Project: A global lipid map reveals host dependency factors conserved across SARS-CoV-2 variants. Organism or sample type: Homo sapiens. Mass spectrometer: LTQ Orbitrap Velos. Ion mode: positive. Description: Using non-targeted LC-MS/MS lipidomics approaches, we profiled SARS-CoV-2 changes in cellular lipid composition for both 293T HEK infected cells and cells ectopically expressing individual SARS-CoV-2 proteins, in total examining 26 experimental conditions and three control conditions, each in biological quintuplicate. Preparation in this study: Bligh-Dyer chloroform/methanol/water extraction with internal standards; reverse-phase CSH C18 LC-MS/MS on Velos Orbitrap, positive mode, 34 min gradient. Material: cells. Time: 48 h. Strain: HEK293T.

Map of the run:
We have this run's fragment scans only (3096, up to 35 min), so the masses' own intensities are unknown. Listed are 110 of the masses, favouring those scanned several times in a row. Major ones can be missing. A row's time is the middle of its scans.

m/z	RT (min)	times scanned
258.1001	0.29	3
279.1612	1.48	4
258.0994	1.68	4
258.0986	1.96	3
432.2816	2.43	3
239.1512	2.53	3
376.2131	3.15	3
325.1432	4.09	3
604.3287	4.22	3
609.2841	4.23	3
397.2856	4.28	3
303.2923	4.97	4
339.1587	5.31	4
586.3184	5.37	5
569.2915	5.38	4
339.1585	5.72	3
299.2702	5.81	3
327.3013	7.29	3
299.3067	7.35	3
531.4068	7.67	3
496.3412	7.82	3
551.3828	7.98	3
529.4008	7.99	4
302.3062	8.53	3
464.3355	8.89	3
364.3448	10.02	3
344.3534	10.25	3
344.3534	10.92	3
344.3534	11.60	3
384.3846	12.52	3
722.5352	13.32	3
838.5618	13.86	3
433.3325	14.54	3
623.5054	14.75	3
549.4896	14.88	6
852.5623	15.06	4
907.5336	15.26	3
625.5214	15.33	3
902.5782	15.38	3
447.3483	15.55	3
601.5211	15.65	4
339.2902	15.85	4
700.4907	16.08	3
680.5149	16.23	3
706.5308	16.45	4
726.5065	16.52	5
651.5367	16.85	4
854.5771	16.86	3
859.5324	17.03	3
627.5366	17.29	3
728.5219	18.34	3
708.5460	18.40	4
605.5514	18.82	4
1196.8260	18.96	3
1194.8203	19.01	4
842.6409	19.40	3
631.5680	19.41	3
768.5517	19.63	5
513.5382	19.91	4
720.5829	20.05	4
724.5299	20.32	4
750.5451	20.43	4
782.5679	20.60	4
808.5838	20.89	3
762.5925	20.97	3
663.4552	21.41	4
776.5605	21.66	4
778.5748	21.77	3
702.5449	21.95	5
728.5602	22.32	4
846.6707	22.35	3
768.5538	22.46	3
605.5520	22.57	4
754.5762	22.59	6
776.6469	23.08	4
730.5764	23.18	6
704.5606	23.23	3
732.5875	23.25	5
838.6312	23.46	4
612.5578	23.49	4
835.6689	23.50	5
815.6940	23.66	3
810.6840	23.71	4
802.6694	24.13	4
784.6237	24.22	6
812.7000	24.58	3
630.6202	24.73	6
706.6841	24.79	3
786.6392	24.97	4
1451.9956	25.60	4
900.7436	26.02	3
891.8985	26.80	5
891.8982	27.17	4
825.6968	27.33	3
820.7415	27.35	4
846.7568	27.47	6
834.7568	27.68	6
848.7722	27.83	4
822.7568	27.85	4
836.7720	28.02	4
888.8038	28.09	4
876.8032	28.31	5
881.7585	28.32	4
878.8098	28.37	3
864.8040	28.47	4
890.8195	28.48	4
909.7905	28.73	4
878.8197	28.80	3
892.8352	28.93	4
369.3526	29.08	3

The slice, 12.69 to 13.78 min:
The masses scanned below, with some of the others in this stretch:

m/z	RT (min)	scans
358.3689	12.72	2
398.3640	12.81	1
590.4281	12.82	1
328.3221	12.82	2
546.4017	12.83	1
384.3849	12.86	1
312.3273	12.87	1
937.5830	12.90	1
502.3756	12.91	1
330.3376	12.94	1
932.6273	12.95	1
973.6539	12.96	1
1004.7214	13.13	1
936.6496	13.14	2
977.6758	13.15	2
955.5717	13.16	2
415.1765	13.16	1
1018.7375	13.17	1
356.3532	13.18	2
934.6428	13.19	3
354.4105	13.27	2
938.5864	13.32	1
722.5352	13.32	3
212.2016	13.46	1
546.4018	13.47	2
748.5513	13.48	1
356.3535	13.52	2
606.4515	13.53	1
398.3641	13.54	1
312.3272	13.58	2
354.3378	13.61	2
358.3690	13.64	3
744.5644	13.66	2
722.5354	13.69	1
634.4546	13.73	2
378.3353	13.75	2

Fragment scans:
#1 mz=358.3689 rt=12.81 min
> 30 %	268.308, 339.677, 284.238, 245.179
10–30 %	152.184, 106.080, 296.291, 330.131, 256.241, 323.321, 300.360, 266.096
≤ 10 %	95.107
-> Ion formula probably C22H48NO2+. Much of the strong signal is not assigned to this ion.

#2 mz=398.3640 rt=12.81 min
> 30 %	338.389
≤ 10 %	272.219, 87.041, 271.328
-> Composition C24H48NO3+; not identified further. A better scan would help confirm this. Much of the strong signal is not assigned to this ion.

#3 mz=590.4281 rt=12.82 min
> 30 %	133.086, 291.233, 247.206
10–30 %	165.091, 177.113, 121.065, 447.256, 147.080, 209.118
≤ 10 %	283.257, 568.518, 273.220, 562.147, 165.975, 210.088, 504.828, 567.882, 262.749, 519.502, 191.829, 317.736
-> Tentatively CCCCCCCCCc1ccc(OCCOCCOCCOCCOCCOCCOCCOCCO)cc1 or a related isomer (C31H56O9, [M+NH4]+).
Annotated peaks:
m/z 121.065 C8H9O+
m/z 147.080 C10H11O+
m/z 165.091 C10H13O2+
m/z 209.118 C12H17O3+
m/z 247.206 C17H27O+
m/z 291.233 C19H31O2+
Possible structures for C31H56O9 [M+NH4]+ (probability):
0.33 CCCCCCCCCc1ccc(OCCOCCOCCOCCOCCOCCOCCOCCO)cc1
0.04 CCC(C)CCC(CC)c1ccc(OCCOCCOCCOCCOCCOCCOCCOCCO)cc1
0.04 CCCCCCC(C)(C)c1ccc(OCCOCCOCCOCCOCCOCCOCCOCCO)cc1
0.03 CCCCC(CCCC)c1ccc(OCCOCCOCCOCCOCCOCCOCCOCCO)cc1
0.56 none of these

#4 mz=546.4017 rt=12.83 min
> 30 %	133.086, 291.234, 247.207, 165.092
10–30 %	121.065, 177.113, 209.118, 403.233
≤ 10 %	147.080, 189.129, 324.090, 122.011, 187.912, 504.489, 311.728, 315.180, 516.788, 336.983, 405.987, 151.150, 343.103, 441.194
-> Tentatively CCCCCCCCCc1ccc(OCCOCCOCCOCCOCCOCCOCCO)cc1 or a related isomer (C29H52O8, [M+NH4]+).
Annotated peaks:
m/z 121.065 C8H9O+
m/z 165.092 C10H13O2+
m/z 209.118 C12H17O3+
m/z 247.207 C17H27O+
m/z 403.233 C20H35O8+
Possible structures for C29H52O8 [M+NH4]+ (probability):
0.21 CCCCCCCCCc1ccc(OCCOCCOCCOCCOCCOCCOCCO)cc1
0.17 CCCCCCC(C)(C)c1ccc(OCCOCCOCCOCCOCCOCCOCCO)cc1
0.62 none of these

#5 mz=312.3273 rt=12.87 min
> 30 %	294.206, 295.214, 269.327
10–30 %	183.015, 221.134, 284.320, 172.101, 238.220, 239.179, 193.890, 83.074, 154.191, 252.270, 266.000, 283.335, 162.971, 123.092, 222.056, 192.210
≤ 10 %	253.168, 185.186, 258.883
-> Ion formula probably C20H42NO+. A better scan would help confirm this. Much of the strong signal is not assigned to this ion.

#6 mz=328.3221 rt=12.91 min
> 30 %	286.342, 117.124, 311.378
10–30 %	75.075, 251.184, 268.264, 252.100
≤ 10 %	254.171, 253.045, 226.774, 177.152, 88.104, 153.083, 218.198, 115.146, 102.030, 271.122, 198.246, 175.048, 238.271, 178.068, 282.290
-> Ion formula probably C20H42NO2+. Much of the strong signal is not assigned to this ion.

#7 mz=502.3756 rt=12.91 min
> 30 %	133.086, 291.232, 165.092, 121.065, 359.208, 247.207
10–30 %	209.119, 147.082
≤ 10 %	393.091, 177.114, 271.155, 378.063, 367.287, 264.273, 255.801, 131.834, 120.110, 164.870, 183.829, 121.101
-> Tentatively CCCCCCCCCc1ccc(OCCOCCOCCOCCOCCOCCO)cc1 or a related isomer (C27H48O7, [M+NH4]+). Class: Benzene and substituted derivatives.
Annotated peaks:
m/z 121.065 C8H9O+
m/z 121.101 C9H13+
m/z 165.092 C10H13O2+
m/z 209.119 C12H17O3+
m/z 247.207 C17H27O+
m/z 271.155 C14H23O5+
m/z 359.208 C18H31O7+
Possible structures for C27H48O7 [M+NH4]+ (probability):
0.37 CCCCCCCCCc1ccc(OCCOCCOCCOCCOCCOCCO)cc1
0.29 CCCCCCC(C)(C)c1ccc(OCCOCCOCCOCCOCCOCCO)cc1
0.04 CCC(C)CCC(CC)c1ccc(OCCOCCOCCOCCOCCOCCO)cc1
0.30 none of these

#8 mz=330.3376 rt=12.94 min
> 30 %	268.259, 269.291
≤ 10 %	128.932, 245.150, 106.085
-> Ion formula probably C20H44NO2+. Much of the strong signal is not assigned to this ion.

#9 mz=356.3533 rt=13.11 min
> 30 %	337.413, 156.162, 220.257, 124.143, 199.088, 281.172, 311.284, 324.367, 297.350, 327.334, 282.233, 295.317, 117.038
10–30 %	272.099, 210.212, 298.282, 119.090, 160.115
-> Composition C22H46NO2+; not identified further.

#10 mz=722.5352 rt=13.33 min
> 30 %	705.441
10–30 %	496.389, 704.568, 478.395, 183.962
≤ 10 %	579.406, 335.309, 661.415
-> Ion formula probably C38H77NO9P+. A better scan would help confirm this. Much of the strong signal is not assigned to this ion.

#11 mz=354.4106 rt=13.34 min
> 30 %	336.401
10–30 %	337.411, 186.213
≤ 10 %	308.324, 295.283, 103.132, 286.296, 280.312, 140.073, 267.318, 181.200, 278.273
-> Ion formula probably C24H52N+. A better scan would help confirm this.

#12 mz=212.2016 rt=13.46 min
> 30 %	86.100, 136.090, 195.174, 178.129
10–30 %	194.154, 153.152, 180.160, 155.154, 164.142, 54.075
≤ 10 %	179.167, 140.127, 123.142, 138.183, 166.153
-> Ion formula probably C13H26NO+. Much of the strong signal is not assigned to this ion.

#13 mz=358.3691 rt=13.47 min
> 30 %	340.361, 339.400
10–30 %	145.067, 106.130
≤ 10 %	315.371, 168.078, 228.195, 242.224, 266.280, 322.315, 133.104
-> Ion formula probably C22H48NO2+.

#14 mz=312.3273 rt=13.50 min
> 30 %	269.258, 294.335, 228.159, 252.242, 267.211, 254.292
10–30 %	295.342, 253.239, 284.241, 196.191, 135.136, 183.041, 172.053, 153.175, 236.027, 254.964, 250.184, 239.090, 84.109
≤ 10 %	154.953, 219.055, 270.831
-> Ion formula probably C20H42NO+. A better scan would help confirm this. Much of the strong signal is not assigned to this ion.

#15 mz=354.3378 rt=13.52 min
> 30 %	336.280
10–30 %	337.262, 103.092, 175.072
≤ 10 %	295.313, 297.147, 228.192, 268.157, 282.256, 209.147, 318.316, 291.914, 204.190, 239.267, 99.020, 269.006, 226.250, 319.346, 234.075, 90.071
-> Ion formula probably C22H44NO2+. Much of the strong signal is not assigned to this ion.

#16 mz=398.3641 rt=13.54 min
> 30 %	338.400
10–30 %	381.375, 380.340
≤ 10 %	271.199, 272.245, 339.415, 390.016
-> Composition C24H48NO3+; not identified further. A better scan would help confirm this. Much of the strong signal is not assigned to this ion.

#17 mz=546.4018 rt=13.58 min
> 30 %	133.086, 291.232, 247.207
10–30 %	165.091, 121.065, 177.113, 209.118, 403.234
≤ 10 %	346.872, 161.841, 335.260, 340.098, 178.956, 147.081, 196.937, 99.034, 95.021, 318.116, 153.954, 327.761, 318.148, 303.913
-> Tentatively CCCCCCCCCc1ccc(OCCOCCOCCOCCOCCOCCOCCO)cc1 or a related isomer (C29H52O8, [M+NH4]+).
Annotated peaks:
m/z 121.065 C8H9O+
m/z 147.081 C10H11O+
m/z 165.091 C10H13O2+
m/z 209.118 C12H17O3+
m/z 247.207 C17H27O+
m/z 291.232 C19H31O2+
m/z 403.234 C20H35O8+
Possible structures for C29H52O8 [M+NH4]+ (probability):
0.21 CCCCCCCCCc1ccc(OCCOCCOCCOCCOCCOCCOCCO)cc1
0.17 CCCCCCC(C)(C)c1ccc(OCCOCCOCCOCCOCCOCCOCCO)cc1
0.62 none of these

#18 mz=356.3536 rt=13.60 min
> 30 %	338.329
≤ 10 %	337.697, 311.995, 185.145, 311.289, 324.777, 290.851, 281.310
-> Composition C22H46NO2+; not identified further. A better scan would help confirm this. Much of the strong signal is not assigned to this ion.

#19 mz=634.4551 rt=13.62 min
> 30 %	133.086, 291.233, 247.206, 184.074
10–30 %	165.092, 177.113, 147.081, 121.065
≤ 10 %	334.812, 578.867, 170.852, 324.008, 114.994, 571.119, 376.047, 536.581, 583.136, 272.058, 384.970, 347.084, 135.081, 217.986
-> Low-mass fragments fit 165.092 C10H13O2+, 133.086 C6H13O3+, 121.065 C8H9O+. Often a marker: 133.086 (polyethylene glycol unit); isomers are possible.

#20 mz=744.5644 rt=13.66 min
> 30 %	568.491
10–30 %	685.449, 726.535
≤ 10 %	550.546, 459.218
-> Composition C41H78NO10+; not identified further. A better scan would help confirm this.

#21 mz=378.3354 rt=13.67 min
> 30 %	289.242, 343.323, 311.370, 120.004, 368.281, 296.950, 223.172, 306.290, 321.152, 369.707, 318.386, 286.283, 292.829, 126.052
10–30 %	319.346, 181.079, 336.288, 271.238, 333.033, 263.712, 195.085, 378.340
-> Ion formula probably C22H45NNaO2+. This ion alone may not settle the call. Much of the strong signal is not assigned to this ion.

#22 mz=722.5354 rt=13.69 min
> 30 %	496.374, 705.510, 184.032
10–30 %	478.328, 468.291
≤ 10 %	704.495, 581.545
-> Ion formula probably C38H77NO9P+. A better scan would help confirm this.

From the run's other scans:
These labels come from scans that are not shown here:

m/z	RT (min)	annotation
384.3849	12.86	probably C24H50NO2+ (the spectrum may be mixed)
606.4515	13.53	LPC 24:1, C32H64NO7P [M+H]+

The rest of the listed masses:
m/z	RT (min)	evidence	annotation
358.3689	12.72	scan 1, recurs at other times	tentatively C22H48NO2+ (the spectrum may be mixed) (perhaps background, or a peak's tail)
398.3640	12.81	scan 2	probably C24H48NO3+ (the spectrum may be mixed)
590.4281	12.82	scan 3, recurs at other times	tentatively CCCCCCCCCc1ccc(OCCOCCOCCOCCOCCOCCOCCOCCO)cc1 or an isomer, C31H56O9 [M+NH4]+, usually a lab contaminant (perhaps background, or a peak's tail)
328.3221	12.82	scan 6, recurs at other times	tentatively C20H42NO2+ (the spectrum may be mixed) (perhaps background, or a peak's tail)
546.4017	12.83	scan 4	tentatively CCCCCCCCCc1ccc(OCCOCCOCCOCCOCCOCCOCCO)cc1 or an isomer, C29H52O8 [M+NH4]+, usually a lab contaminant
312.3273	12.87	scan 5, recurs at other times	tentatively C20H42NO+ (the spectrum may be mixed) (perhaps background, or a peak's tail)
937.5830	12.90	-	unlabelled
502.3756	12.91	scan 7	tentatively CCCCCCCCCc1ccc(OCCOCCOCCOCCOCCOCCO)cc1 or an isomer, C27H48O7 [M+NH4]+, usually a lab contaminant
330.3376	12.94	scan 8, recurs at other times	tentatively C20H44NO2+ (the spectrum may be mixed) (perhaps background, or a peak's tail)
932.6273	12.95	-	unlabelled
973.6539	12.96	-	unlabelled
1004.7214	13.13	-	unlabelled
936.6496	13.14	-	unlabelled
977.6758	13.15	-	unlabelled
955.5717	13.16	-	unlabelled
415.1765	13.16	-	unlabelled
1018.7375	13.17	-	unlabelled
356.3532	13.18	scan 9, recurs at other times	probably C22H46NO2+ (perhaps background, or a peak's tail)
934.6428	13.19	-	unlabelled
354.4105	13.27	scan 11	tentatively C24H52N+
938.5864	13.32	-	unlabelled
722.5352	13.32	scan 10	tentatively C38H77NO9P+ (the spectrum may be mixed)
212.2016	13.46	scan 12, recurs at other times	tentatively C13H26NO+ (the spectrum may be mixed) (perhaps background, or a peak's tail)
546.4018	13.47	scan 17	tentatively CCCCCCCCCc1ccc(OCCOCCOCCOCCOCCOCCOCCO)cc1 or an isomer, C29H52O8 [M+NH4]+, usually a lab contaminant
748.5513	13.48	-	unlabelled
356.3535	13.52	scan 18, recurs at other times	probably C22H46NO2+ (the spectrum may be mixed) (perhaps background, or a peak's tail)
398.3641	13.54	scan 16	probably C24H48NO3+ (the spectrum may be mixed)
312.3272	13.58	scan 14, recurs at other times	tentatively C20H42NO+ (the spectrum may be mixed) (perhaps background, or a peak's tail)
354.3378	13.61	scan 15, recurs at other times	tentatively C22H44NO2+ (the spectrum may be mixed) (perhaps background, or a peak's tail)
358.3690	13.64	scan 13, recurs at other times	tentatively C22H48NO2+ (perhaps background, or a peak's tail)
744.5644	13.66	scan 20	probably C41H78NO10+
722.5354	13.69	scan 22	tentatively C38H77NO9P+
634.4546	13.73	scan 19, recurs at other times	unlabelled (perhaps background, or a peak's tail)
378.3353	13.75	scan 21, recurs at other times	tentatively C22H45NNaO2+ (the spectrum may be mixed) (perhaps background, or a peak's tail)